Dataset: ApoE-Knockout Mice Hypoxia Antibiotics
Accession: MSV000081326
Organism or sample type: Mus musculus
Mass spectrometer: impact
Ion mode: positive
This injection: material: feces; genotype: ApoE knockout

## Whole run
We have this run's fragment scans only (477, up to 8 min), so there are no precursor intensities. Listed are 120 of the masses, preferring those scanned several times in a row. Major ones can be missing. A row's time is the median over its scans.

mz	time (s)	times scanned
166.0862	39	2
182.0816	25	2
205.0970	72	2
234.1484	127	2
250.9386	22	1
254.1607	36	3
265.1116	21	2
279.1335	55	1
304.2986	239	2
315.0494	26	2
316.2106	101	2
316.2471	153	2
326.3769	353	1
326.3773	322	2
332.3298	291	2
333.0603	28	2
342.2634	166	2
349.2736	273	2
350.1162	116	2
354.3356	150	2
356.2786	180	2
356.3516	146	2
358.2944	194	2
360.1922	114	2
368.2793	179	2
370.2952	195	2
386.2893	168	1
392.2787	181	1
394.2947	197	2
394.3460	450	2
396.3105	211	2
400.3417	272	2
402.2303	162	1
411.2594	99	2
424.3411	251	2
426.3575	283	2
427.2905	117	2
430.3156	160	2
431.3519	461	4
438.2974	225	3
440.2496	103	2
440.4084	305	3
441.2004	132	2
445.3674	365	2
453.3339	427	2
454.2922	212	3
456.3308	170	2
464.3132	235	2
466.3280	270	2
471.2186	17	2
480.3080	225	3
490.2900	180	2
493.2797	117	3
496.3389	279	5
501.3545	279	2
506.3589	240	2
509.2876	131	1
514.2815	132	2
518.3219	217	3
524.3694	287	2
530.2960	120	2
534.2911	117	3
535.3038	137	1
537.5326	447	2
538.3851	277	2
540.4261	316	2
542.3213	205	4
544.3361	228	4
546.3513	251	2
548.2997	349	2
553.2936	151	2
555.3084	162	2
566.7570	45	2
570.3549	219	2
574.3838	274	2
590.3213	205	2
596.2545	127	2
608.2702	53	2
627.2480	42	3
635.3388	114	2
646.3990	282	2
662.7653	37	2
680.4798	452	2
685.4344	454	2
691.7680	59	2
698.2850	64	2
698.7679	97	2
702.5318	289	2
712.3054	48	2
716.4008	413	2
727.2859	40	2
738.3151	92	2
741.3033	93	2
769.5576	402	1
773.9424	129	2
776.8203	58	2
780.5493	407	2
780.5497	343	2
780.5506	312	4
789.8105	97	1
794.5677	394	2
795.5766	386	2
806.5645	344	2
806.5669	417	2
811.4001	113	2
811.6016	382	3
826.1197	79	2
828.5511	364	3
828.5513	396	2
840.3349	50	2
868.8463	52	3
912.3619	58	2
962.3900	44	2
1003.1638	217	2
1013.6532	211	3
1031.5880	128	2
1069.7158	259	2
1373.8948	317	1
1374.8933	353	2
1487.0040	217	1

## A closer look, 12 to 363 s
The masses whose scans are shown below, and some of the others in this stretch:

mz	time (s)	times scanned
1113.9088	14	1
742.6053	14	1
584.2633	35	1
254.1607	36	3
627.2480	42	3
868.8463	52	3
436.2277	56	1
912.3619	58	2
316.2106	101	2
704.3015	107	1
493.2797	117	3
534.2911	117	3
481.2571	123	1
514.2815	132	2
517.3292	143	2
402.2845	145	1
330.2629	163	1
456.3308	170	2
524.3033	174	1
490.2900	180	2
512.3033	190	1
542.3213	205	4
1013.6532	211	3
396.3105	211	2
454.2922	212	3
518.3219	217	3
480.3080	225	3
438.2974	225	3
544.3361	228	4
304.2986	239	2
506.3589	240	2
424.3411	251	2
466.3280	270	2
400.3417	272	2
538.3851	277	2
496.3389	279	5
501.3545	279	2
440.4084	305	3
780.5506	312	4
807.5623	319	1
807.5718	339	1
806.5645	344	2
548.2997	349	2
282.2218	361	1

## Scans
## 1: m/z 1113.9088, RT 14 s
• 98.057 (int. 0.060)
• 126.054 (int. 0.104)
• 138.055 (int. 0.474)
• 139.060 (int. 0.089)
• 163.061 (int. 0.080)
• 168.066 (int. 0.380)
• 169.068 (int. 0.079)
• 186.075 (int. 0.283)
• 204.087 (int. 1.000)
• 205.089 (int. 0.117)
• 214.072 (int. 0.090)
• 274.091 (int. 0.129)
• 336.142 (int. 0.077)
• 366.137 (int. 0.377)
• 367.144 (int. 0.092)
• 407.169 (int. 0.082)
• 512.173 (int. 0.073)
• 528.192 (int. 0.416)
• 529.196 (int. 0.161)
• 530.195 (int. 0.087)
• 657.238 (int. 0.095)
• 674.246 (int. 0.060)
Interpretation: Small ions: 168.066 C8H10NO3+, 138.055 C7H8NO2+. Formula: undetermined. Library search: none.

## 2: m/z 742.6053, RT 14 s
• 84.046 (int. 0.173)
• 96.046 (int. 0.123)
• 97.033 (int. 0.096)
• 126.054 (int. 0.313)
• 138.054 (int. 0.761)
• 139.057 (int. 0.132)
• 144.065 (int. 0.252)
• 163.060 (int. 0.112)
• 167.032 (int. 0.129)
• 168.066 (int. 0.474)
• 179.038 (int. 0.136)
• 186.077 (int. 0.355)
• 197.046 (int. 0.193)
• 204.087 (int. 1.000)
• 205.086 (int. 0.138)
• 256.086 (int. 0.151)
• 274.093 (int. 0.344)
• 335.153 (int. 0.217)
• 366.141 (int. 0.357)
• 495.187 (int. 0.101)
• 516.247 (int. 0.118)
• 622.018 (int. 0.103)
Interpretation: Small ions: 168.066 C8H10NO3+, 144.065 C6H10NO3+. Formula: undetermined. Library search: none.

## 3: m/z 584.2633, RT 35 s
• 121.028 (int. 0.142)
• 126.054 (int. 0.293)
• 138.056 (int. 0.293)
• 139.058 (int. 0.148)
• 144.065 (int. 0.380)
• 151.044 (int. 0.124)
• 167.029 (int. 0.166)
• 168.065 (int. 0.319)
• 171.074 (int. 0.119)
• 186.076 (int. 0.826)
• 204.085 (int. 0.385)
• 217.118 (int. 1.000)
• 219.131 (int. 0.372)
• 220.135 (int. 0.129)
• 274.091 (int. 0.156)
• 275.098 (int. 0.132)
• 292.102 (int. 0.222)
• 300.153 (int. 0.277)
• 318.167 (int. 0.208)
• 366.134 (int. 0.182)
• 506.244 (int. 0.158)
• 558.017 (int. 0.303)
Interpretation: Ion C23H42N3O14+, likely [M+H]+ of C23H41N3O14; structure open. A better scan would help confirm this.
Peaks: 121.028 C7H5O2+ | 126.054 C6H8NO2+ | 144.065 C6H10NO3+ | 167.029 C3H7N2O6+ | 168.065 C8H10NO3+ | 186.076 C8H12NO4+ | 217.118 C9H17N2O4+ | 274.091 C11H16NO7+ | 275.098 C8H19O10+ | 292.102 C11H18NO8+ | 300.153 C13H22N3O5+ | 318.167 C13H24N3O6+ | 366.134 C9H24N3O12+ | 506.244 C19H40NO14+ loss of C4H2N2

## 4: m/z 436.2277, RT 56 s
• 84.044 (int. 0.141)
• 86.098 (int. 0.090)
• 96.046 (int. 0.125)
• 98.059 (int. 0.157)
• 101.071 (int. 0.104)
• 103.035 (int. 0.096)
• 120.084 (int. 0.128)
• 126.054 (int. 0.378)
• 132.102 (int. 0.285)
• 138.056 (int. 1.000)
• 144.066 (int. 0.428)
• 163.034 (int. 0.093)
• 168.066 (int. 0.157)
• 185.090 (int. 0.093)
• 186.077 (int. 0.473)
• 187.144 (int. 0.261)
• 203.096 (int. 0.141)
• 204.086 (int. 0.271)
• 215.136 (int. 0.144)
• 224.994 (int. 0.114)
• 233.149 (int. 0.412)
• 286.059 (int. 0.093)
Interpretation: Ion C18H34N3O9+, likely [M+H]+ of C18H33N3O9; structure open. A better scan would help confirm this.
Peaks: 84.044 C4H6NO+ | 98.059 C5H8NO+ | 101.071 C4H9N2O+ | 126.054 C6H8NO2+ | 132.102 C6H14NO2+ | 138.056 C7H8NO2+ | 144.066 C6H10NO3+ | 168.066 C8H10NO3+ | 186.077 C11H10N2O+• | 187.144 C9H19N2O2+ | 204.086 C8H14NO5+ | 233.149 C10H21N2O4+
Ranked candidates for C18H33N3O9 [M+H]+: CC(=O)NC1C(OC(C)C(N)C(=O)NC(CC(C)C)C(=O)O)OC(CO)C(O)C1O (in silico) 0.08 | CCC(C)C(NC(=O)C(N)C(C)OC1OC(CO)C(O)C(O)C1NC(C)=O)C(=O)O (in silico) 0.05 | not listed 0.87

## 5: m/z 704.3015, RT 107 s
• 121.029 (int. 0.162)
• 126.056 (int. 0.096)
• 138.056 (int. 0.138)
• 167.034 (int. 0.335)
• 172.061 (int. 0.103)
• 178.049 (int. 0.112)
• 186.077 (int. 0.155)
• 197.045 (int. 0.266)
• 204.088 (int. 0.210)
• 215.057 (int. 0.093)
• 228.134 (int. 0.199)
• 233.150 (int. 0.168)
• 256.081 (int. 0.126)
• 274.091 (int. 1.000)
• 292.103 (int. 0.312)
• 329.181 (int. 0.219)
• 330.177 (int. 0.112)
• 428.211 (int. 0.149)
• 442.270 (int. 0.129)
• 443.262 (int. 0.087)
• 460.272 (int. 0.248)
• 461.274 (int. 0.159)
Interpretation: Formula: undetermined. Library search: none.

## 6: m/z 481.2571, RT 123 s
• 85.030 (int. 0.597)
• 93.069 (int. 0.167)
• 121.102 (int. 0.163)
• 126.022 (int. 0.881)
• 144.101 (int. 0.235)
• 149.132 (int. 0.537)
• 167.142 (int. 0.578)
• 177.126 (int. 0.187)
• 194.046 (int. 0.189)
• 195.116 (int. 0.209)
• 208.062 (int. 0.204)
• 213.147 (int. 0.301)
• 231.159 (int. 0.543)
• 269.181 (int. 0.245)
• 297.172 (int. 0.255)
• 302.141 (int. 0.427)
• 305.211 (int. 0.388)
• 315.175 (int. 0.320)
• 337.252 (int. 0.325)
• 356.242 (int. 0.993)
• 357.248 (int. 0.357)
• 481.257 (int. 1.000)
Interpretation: Ion C21H41N2O8S+, likely [M+H]+ of C21H40N2O8S; structure open. Likely class: Fatty Acyls. A better scan would help confirm this.
Peaks: 93.069 C7H9+ | 121.102 C9H13+ | 126.022 C2H8NO3S+ | 144.101 C7H14NO2+ | 149.132 C11H17+ | 167.142 C11H19O+ | 177.126 C12H17O+ | 208.062 C7H14NO4S+ | 213.147 C12H21O3+ | 231.159 C12H23O4+ | 297.172 C13H29O5S+ | 302.141 C14H24NO4S+ | 305.211 C19H29O3+ | 337.252 C16H37N2O3S+ | 356.242 C19H34NO5+ | 481.257 precursor
Ranked candidates for C21H40N2O8S [M+H]+: C[N+](C)(C)CC(CC(=O)[O-])OC(=O)CCCCCCCCCCC(=O)NCCS(=O)(=O)O (in silico) 0.18 | not listed 0.82

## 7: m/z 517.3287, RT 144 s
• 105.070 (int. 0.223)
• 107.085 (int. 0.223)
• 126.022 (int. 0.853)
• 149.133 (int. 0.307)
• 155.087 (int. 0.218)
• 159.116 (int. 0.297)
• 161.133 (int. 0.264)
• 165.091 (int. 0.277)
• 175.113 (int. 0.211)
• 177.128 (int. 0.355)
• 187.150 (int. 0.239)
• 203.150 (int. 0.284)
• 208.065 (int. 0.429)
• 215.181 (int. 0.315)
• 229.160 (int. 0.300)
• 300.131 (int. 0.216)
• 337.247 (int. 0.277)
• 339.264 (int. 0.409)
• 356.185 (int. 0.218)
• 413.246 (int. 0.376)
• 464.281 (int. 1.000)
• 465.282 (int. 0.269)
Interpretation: [M+NH4]+ of C26H45NO6S; probably Taurochenodeoxycholic acid, CC(CCC(=O)NCCS(=O)(=O)O)C1CCC2C3C(O)CC4CC(O)CCC4(C)C3CCC12C or a near isomer.
Peaks: 105.070 C8H9+ | 107.085 C8H11+ | 126.022 C2H8NO3S+ | 149.133 C11H17+ | 159.116 C12H15+ | 161.133 C12H17+ | 165.091 C10H13O2+ | 177.128 C12H17O+ | 187.150 C11H23S+ | 208.065 C7H14NO4S+ | 215.181 C13H27S+ | 300.131 C13H20N2O6+• | 337.247 C19H33N2O3+ | 339.264 C19H35N2O3+ | 413.246 C21H37N2O4S+ | 464.281 C26H42NO4S+ loss of 2 H2O + NH3

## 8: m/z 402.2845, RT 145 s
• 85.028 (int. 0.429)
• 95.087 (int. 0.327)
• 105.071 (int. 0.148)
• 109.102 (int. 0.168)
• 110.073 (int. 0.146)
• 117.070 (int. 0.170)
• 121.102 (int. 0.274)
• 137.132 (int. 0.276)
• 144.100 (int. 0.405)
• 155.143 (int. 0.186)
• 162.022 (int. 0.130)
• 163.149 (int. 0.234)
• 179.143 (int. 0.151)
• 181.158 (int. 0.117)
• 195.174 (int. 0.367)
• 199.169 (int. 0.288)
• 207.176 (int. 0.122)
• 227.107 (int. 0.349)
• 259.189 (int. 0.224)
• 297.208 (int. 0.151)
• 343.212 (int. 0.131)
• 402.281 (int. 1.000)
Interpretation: Neutral losses: C3H9N to 343.212. Small ions: 163.149 C12H19+, 137.132 C10H17+, 121.102 C9H13+, 117.070 C9H9+, 109.102 C8H13+, 85.028 C4H5O2+. Formula: undetermined. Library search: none.

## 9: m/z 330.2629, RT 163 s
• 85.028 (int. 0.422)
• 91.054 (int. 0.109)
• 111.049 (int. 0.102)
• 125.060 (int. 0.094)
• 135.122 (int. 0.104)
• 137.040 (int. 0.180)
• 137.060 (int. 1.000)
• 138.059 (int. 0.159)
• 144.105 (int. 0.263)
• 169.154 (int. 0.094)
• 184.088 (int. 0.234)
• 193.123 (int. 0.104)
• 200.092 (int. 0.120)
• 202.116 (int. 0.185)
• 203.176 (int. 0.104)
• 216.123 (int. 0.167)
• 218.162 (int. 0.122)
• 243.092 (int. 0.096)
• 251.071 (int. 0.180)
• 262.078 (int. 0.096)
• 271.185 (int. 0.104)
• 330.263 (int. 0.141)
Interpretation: Tentative composition C18H36NO4+. Some main peaks are unassigned, so the spectrum may be mixed.

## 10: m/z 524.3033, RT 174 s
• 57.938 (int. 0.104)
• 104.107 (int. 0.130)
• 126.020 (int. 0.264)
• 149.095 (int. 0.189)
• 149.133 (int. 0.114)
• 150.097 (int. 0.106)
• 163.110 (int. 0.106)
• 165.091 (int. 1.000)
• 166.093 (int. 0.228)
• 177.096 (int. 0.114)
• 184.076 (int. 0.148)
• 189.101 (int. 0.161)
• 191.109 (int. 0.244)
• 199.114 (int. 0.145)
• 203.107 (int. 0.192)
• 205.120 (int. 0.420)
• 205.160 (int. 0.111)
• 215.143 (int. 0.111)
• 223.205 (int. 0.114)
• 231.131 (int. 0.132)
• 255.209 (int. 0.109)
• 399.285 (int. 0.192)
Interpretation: Small ions: 104.107 C5H14NO+. Formula: undetermined. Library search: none.

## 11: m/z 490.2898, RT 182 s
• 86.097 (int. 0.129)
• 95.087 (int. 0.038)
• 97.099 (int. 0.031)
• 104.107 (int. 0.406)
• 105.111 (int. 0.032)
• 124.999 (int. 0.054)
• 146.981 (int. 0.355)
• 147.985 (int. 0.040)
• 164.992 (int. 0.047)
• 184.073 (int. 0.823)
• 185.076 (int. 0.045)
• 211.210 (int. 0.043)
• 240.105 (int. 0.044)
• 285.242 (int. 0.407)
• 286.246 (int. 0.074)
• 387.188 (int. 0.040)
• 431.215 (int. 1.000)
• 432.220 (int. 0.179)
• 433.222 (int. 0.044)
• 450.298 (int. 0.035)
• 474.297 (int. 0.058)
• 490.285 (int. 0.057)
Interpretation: [M+Na]+ of C22H46NO7P. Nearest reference: LPC 14:0; the fit is partial.
Peaks: 86.097 C5H12N+ | 104.107 C5H14NO+ | 146.981 C2H5NaO4P+ | 285.242 C17H33O3+ | 387.188 C17H33NaO6P+ | 431.215 C19H37NaO7P+ loss of C3H9N | 490.285 precursor

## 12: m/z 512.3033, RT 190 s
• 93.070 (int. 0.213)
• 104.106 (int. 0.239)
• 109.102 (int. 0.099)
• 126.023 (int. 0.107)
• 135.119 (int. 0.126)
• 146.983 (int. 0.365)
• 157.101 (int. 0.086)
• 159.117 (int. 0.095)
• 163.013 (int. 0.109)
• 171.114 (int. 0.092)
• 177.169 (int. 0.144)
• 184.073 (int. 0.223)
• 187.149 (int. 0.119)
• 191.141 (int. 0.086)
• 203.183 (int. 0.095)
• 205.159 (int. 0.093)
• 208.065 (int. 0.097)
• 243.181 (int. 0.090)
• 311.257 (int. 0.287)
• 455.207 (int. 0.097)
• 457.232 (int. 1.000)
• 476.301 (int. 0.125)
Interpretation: Tentative composition C27H46NO6S+. Some main peaks are unassigned, so the spectrum may be mixed.

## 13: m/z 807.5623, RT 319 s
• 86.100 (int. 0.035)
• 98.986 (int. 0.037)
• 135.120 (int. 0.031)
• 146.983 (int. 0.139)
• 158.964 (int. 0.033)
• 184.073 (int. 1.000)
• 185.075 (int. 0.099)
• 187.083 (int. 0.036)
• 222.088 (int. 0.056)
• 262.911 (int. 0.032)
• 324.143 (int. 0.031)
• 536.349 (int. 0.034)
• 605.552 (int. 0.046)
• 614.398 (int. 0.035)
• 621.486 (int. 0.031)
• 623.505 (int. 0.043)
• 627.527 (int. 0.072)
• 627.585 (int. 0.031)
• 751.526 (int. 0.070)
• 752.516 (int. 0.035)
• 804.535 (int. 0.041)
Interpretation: Tentative composition C45H80N2O8P+.
Peaks: 184.073 C5H15NO4P+ | 222.088 C8H17NO4P+ | 751.526 C43H76O8P+ loss of C2H4N2

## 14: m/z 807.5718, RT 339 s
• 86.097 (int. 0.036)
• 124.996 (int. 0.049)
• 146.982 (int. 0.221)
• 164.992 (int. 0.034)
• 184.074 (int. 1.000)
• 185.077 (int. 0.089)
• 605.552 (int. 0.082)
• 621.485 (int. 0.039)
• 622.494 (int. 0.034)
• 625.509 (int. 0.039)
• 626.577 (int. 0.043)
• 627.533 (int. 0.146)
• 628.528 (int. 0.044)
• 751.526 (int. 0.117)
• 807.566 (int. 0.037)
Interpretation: Likely the lipid PC 38:6 (C46H80NO8P, [M+H]+). What was isolated is the M+1 isotope of that ion.

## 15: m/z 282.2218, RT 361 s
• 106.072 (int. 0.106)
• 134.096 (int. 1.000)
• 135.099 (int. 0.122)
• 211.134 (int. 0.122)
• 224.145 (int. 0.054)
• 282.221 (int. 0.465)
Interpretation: Ion C20H28N+, likely [M+H]+ of C20H27N; structure open.
Peaks: 134.096 C9H12N+ | 211.134 C15H17N+• | 224.145 C16H18N+ loss of C4H10 | 282.221 precursor
Ranked candidates for C20H27N [M+H]+: DBDPA, CC(C)(C)c1ccc(Nc2ccc(C(C)(C)C)cc2)cc1 0.11 | not listed 0.89

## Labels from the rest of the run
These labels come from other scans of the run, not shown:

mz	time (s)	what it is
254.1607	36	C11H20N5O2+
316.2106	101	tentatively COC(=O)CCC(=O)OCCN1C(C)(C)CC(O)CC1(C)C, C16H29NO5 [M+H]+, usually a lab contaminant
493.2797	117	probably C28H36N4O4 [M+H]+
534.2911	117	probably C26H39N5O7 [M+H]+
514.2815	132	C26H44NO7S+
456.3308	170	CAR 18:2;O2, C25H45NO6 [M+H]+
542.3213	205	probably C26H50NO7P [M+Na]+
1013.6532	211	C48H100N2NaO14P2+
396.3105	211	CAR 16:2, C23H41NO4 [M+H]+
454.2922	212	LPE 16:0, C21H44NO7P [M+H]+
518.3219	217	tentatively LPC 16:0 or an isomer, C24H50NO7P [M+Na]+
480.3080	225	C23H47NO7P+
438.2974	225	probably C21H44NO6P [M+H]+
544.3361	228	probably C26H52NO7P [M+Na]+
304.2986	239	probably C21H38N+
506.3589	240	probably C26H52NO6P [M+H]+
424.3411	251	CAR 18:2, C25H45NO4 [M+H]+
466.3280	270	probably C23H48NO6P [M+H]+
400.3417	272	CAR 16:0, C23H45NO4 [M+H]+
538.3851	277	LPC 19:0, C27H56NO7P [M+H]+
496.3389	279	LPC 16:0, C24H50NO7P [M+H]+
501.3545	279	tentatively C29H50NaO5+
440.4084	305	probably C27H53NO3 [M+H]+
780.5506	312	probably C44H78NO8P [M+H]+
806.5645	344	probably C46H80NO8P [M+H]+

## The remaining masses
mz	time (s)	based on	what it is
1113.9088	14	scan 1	not assigned
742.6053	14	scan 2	not assigned
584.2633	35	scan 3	probably C23H41N3O14 [M+H]+
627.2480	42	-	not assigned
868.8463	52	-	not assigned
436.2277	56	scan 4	probably C18H33N3O9 [M+H]+
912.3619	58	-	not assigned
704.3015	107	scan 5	not assigned
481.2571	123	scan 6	probably C21H40N2O8S [M+H]+
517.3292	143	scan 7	likely Taurochenodeoxycholic acid or an isomer, C26H45NO6S [M+NH4]+
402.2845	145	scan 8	not assigned
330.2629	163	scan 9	tentatively C18H36NO4+ (the spectrum may be mixed)
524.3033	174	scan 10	not assigned
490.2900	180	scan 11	tentatively LPC 14:0 or an isomer, C22H46NO7P [M+Na]+
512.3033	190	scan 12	tentatively C27H46NO6S+ (the spectrum may be mixed)
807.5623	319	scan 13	tentatively C45H80N2O8P+
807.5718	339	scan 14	perhaps an isotope peak of C46H81NO8P+
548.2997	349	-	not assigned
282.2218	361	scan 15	probably C20H27N [M+H]+